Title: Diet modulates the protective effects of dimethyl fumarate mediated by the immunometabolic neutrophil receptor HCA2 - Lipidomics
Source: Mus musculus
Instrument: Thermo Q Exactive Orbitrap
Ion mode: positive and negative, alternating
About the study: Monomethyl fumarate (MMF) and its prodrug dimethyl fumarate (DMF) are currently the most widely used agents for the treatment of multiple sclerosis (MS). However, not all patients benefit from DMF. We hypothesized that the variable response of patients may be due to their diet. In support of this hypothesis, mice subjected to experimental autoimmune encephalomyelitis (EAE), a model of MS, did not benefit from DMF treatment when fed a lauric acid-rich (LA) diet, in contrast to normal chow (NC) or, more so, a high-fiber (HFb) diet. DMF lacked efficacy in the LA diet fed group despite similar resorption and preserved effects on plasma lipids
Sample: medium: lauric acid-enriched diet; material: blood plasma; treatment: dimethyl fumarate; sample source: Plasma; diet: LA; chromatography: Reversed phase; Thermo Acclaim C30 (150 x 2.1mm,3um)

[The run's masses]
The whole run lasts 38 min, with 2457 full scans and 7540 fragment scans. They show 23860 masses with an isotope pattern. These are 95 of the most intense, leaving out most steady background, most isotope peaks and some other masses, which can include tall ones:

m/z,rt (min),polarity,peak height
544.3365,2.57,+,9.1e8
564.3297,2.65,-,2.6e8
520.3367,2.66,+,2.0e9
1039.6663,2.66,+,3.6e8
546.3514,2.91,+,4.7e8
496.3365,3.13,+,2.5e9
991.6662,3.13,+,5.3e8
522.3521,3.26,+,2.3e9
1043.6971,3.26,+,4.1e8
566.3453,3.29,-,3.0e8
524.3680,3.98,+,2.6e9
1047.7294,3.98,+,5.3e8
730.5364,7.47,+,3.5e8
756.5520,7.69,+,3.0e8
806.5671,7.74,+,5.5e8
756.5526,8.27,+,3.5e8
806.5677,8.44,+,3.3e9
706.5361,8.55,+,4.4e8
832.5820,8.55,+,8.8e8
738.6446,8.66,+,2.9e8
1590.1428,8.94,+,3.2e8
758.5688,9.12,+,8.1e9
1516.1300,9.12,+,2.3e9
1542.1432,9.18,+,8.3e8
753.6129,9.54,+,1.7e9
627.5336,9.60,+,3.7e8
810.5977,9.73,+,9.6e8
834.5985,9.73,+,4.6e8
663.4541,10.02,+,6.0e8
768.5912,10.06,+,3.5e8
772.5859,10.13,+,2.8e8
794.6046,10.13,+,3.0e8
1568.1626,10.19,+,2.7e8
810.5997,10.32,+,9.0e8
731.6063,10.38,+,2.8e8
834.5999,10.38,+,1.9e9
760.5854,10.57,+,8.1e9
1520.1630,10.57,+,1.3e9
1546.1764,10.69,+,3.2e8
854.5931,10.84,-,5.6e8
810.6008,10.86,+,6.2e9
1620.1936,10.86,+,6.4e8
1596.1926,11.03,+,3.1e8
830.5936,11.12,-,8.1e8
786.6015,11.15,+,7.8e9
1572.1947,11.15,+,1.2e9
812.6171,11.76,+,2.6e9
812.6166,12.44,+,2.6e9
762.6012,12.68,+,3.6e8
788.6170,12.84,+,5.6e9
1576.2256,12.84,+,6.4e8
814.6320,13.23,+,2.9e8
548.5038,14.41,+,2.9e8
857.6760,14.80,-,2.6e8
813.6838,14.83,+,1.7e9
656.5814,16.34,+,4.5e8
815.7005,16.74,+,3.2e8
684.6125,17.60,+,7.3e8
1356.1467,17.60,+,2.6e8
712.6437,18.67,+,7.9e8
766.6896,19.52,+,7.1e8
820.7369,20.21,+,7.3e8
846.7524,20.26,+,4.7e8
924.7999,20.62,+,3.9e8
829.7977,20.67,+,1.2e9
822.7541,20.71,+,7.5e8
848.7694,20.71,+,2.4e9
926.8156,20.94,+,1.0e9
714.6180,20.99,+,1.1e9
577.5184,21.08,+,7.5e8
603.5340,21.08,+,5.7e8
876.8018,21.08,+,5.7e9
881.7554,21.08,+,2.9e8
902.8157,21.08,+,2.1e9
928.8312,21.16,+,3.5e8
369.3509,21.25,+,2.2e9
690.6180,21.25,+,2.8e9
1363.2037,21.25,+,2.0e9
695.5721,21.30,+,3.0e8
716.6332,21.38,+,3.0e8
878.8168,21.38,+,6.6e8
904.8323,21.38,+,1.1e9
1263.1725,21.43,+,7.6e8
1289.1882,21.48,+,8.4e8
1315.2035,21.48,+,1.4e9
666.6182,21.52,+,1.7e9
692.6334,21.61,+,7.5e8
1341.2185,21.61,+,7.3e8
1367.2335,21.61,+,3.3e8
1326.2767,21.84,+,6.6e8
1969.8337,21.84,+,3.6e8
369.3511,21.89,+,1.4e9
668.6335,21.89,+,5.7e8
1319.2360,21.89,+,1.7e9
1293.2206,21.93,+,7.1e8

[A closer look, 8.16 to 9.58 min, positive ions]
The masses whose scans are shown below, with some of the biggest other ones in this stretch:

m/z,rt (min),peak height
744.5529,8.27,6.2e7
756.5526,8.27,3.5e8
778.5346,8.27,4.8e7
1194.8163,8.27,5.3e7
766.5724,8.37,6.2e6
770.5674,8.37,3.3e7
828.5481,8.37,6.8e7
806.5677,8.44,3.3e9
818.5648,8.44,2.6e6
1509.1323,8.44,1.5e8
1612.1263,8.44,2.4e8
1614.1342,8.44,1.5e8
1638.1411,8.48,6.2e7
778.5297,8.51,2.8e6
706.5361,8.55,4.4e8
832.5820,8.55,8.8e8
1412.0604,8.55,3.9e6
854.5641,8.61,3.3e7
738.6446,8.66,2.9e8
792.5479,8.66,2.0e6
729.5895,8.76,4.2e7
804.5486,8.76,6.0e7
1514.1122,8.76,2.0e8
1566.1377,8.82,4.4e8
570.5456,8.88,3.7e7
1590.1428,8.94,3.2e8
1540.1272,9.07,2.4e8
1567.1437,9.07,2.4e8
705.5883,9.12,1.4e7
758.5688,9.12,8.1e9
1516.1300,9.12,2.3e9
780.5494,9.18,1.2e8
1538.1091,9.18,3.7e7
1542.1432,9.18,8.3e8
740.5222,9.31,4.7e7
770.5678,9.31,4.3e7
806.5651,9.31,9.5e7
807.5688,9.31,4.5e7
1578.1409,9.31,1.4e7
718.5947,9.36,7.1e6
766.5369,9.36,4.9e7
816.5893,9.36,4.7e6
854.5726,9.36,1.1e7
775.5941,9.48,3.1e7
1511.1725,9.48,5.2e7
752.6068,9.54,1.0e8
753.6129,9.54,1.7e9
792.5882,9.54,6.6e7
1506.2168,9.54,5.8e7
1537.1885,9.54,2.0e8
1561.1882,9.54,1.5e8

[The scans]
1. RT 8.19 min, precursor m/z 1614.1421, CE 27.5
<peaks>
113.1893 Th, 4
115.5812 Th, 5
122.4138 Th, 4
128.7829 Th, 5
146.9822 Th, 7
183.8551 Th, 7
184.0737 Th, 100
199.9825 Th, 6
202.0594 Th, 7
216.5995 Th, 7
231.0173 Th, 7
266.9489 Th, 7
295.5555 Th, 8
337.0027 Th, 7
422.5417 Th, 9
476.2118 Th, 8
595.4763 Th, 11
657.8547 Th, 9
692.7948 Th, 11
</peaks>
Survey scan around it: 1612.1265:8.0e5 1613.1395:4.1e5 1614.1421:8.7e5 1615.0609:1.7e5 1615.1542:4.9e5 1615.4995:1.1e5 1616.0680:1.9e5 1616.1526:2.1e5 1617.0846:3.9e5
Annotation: Best ion formula, uncertain: C90H164N2NaO16P2+.

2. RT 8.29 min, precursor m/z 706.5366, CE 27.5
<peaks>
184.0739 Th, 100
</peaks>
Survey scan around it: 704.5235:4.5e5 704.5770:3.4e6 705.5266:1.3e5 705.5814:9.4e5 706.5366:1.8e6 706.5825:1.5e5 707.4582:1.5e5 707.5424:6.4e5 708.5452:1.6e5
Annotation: [M+H]+ of PC 30:0, C38H76NO8P (rule-based lipid annotation).

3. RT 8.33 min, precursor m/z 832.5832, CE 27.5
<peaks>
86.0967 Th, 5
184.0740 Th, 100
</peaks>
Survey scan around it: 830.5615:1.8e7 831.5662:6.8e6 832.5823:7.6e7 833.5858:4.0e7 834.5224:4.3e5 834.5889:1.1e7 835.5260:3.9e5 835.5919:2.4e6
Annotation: Ion C48H83NO8P+, likely [M+H]+ of C48H82NO8P; structure open. Estimated probability 1.00.

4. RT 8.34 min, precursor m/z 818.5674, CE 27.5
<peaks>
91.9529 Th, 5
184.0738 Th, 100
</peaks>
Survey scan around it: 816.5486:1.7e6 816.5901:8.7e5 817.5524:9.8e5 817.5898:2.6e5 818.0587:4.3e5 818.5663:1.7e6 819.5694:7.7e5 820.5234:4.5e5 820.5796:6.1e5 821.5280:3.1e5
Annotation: Composition C47H81NO8P+; not identified further. Estimated probability 0.94. Class: Glycerophospholipids.

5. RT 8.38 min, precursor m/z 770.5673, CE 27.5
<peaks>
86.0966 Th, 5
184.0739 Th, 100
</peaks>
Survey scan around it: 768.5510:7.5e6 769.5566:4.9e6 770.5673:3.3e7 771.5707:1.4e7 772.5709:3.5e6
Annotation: Composition C43H81NO8P+; not identified further. Estimated probability 0.96.

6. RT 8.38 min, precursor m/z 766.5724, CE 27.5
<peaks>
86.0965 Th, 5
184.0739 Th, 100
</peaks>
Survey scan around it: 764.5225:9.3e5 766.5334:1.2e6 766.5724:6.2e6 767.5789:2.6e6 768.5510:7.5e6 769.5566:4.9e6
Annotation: Composition C44H81NO7P+; not identified further. Estimated probability 1.00.

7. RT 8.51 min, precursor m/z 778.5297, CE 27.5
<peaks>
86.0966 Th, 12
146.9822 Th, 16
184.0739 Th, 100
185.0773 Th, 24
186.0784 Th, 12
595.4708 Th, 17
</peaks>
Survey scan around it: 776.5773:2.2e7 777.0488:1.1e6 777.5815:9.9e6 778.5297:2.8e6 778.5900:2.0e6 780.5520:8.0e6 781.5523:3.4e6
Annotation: Ion C44H77NO8P+, likely [M+H]+ of C44H76NO8P; structure open. Estimated probability 0.90. Class: Glycerophospholipids.

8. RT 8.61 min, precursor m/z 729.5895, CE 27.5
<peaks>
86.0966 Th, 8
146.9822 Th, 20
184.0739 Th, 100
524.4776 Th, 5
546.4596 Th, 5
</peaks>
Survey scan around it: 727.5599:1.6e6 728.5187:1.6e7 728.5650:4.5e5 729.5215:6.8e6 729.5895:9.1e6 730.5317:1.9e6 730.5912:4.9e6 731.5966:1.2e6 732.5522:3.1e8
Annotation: Lipid SM 36:2;O2 (C41H81N2O6P, [M+H]+); chains and positions are not fixed. This scan alone may not settle the call. Estimated probability 0.93.

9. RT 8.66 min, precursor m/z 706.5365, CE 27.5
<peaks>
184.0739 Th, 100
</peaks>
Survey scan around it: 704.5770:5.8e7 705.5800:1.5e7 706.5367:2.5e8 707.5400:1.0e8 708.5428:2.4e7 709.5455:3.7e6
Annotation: Lipid PC 30:0 (C38H76NO8P, [M+H]+); chains and positions are not fixed. Estimated probability 0.93.

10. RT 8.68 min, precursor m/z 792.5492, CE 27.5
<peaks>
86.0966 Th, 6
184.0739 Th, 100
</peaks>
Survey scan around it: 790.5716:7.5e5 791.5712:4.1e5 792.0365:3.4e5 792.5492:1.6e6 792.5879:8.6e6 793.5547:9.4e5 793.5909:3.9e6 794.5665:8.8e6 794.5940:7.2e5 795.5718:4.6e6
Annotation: Composition C43H80NNaO8P+; not identified further. Estimated probability 0.92. Class: Glycerophospholipids. Another ion of the same compound would help confirm this.

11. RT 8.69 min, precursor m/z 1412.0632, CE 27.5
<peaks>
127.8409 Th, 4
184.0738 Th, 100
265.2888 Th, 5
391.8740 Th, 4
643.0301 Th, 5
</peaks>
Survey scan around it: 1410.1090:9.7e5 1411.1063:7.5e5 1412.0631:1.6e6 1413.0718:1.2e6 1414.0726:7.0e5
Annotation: This mass peaks at the same time as that of scan 2, and the two masses fit one molecule, C38H76NO8P, as [M+H]+ there and [2M+H]+ here. Likely the lipid PC 30:0 (C38H76NO8P, [2M+H]+). Another ion of the same compound would help confirm this. Estimated probability 0.86.

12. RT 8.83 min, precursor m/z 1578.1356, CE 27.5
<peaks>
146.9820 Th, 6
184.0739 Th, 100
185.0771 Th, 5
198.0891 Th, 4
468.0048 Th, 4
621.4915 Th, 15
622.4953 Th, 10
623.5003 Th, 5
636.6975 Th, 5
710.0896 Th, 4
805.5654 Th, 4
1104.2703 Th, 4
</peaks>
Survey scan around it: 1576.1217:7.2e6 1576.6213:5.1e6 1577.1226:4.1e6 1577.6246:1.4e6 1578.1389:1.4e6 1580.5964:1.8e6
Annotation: Best ion formula, uncertain: C90H160N2NaO14P2+.

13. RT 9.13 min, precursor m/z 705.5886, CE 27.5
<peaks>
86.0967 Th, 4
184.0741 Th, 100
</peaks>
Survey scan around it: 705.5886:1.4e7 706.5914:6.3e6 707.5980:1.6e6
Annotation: Composition C39H82N2O6P+; not identified further. Estimated probability 1.00.

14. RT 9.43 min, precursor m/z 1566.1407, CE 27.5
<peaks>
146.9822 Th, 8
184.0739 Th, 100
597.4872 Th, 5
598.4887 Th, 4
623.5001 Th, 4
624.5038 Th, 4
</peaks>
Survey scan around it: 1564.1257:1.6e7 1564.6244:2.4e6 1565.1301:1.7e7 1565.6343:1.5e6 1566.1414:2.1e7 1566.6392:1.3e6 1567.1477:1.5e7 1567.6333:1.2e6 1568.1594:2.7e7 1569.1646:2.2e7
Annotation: Best ion formula, uncertain: C86H164N2NaO16P2+.

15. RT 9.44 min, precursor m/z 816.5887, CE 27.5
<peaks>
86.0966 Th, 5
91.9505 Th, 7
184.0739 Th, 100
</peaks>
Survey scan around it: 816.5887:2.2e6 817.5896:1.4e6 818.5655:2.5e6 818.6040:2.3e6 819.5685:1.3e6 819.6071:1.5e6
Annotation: Best ion formula, uncertain: C46H84NNaO7P+. Estimated probability 0.57. Class: Glycerophospholipids.

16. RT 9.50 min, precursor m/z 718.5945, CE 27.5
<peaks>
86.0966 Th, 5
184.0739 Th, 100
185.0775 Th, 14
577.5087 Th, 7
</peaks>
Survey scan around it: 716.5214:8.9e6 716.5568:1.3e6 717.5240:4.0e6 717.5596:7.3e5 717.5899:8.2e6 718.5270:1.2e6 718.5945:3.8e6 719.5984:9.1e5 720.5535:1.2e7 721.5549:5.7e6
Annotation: Lipid SM 35:1;O2 (C40H81N2O6P, [M+H]+); chains and positions are not fixed. What was isolated is the M+1 isotope of that ion. Estimated probability 0.93.

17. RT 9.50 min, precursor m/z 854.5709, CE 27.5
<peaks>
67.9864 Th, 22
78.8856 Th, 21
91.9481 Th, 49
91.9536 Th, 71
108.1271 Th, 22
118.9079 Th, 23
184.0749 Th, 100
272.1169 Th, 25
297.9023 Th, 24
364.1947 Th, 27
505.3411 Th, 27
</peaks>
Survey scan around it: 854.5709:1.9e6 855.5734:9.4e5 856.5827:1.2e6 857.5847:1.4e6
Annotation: Best ion formula, uncertain: C48H82NNaO8P+. This scan alone may not settle the call. Much of the strong signal is not assigned to this ion.

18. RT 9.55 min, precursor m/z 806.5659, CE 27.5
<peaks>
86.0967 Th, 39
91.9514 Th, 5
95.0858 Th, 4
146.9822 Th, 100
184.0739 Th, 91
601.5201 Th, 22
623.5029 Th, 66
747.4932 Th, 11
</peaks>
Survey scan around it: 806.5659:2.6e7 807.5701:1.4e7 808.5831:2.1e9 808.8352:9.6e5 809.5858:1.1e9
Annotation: Neutral losses: C3H9N to 747.4932. Best ion formula, uncertain: C44H82NNaO8P+. Estimated probability 0.60.

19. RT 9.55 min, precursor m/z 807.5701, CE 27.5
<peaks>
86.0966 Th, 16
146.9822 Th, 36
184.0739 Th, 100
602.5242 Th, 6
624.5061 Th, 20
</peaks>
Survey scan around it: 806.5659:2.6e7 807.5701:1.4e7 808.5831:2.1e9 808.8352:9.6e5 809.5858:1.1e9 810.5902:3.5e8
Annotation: Best ion formula, uncertain: C44H82NNaO8P+. Estimated probability 0.84. Class: Glycerophospholipids. What was isolated is the M+1 isotope of that ion.

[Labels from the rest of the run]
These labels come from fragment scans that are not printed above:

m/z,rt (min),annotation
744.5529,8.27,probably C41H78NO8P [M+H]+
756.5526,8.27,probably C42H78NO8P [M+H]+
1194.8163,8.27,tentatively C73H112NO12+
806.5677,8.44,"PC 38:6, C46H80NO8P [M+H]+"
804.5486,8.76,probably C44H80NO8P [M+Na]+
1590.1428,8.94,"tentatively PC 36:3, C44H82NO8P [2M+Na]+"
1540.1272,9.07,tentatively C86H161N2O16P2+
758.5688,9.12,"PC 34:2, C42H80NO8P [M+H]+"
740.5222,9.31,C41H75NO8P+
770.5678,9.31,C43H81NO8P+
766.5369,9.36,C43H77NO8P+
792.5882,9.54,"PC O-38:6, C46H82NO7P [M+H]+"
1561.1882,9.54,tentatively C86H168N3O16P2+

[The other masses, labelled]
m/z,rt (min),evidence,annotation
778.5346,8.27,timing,probably [M+Na]+ of the molecule that gives 756.5526 (C42H78NO8P)
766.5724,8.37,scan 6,C44H81NO7P+
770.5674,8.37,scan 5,C43H81NO8P+
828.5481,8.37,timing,probably [M+Na]+ of the molecule that gives 806.5677 (PC 38:6)
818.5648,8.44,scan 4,C47H81NO8P+
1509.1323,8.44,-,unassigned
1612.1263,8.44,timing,probably [2M+H]+ of the molecule that gives 806.5677 (PC 38:6)
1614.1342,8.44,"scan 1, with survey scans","probably an isotope peak of 1612.1263, and not the ion that its scan alone suggests"
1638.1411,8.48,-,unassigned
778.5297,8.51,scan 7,probably C44H76NO8P [M+H]+
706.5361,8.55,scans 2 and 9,"PC 30:0, C38H76NO8P [M+H]+"
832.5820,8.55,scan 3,probably C48H82NO8P [M+H]+
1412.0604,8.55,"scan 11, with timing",probably [2M+H]+ of the molecule that gives 706.5361 (PC 30:0)
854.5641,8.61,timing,probably [M+Na]+ of the molecule that gives 832.5820 (C48H82NO8P)
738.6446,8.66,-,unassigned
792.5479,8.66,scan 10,probably C43H80NNaO8P+
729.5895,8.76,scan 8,"likely SM 36:2;O2, C41H81N2O6P [M+H]+"
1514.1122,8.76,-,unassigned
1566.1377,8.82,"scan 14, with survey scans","probably an isotope peak of 1564.1287, and not the ion that its scan alone suggests"
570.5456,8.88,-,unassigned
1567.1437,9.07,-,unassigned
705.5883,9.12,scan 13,C39H82N2O6P+
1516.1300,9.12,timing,probably [2M+H]+ of the molecule that gives 758.5688 (PC 34:2)
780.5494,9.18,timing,probably [M+Na]+ of the molecule that gives 758.5688 (PC 34:2)
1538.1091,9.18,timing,probably [2M+Na]+ of the molecule that gives 758.5688 (PC 34:2)
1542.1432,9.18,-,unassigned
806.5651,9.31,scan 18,tentatively C44H82NNaO8P+
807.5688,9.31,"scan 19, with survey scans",probably an isotope peak of 806.5651
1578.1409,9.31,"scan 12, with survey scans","probably an isotope peak of 1577.1343, and not the ion that its scan alone suggests"
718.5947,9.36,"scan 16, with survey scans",probably an isotope peak of 717.5905
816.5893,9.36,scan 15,tentatively C46H84NNaO7P+
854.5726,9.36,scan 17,tentatively C48H82NNaO8P+ (the spectrum may be mixed)
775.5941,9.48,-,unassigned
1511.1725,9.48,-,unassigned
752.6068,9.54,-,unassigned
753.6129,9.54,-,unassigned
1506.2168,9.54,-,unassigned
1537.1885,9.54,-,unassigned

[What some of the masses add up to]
- At 8.27 min, 2 masses probably come from one molecule, C42H78NO8P: 756.5526 [M+H]+ and 778.5346 [M+Na]+.
- At 8.44 min, 3 masses probably come from one molecule, PC 38:6 (C46H80NO8P): 806.5677 [M+H]+, 828.5481 [M+Na]+ and 1612.1263 [2M+H]+.
- At 8.55 min, 2 masses probably come from one molecule, PC 30:0 (C38H76NO8P): 706.5361 [M+H]+ and 1412.0604 [2M+H]+.
- At 8.55 min, 2 masses probably come from one molecule, C48H82NO8P: 832.5820 [M+H]+ and 854.5641 [M+Na]+.
- At 9.12 min, 4 masses probably come from one molecule, PC 34:2 (C42H80NO8P): 758.5688 [M+H]+, 780.5494 [M+Na]+, 1516.1300 [2M+H]+ and 1538.1091 [2M+Na]+.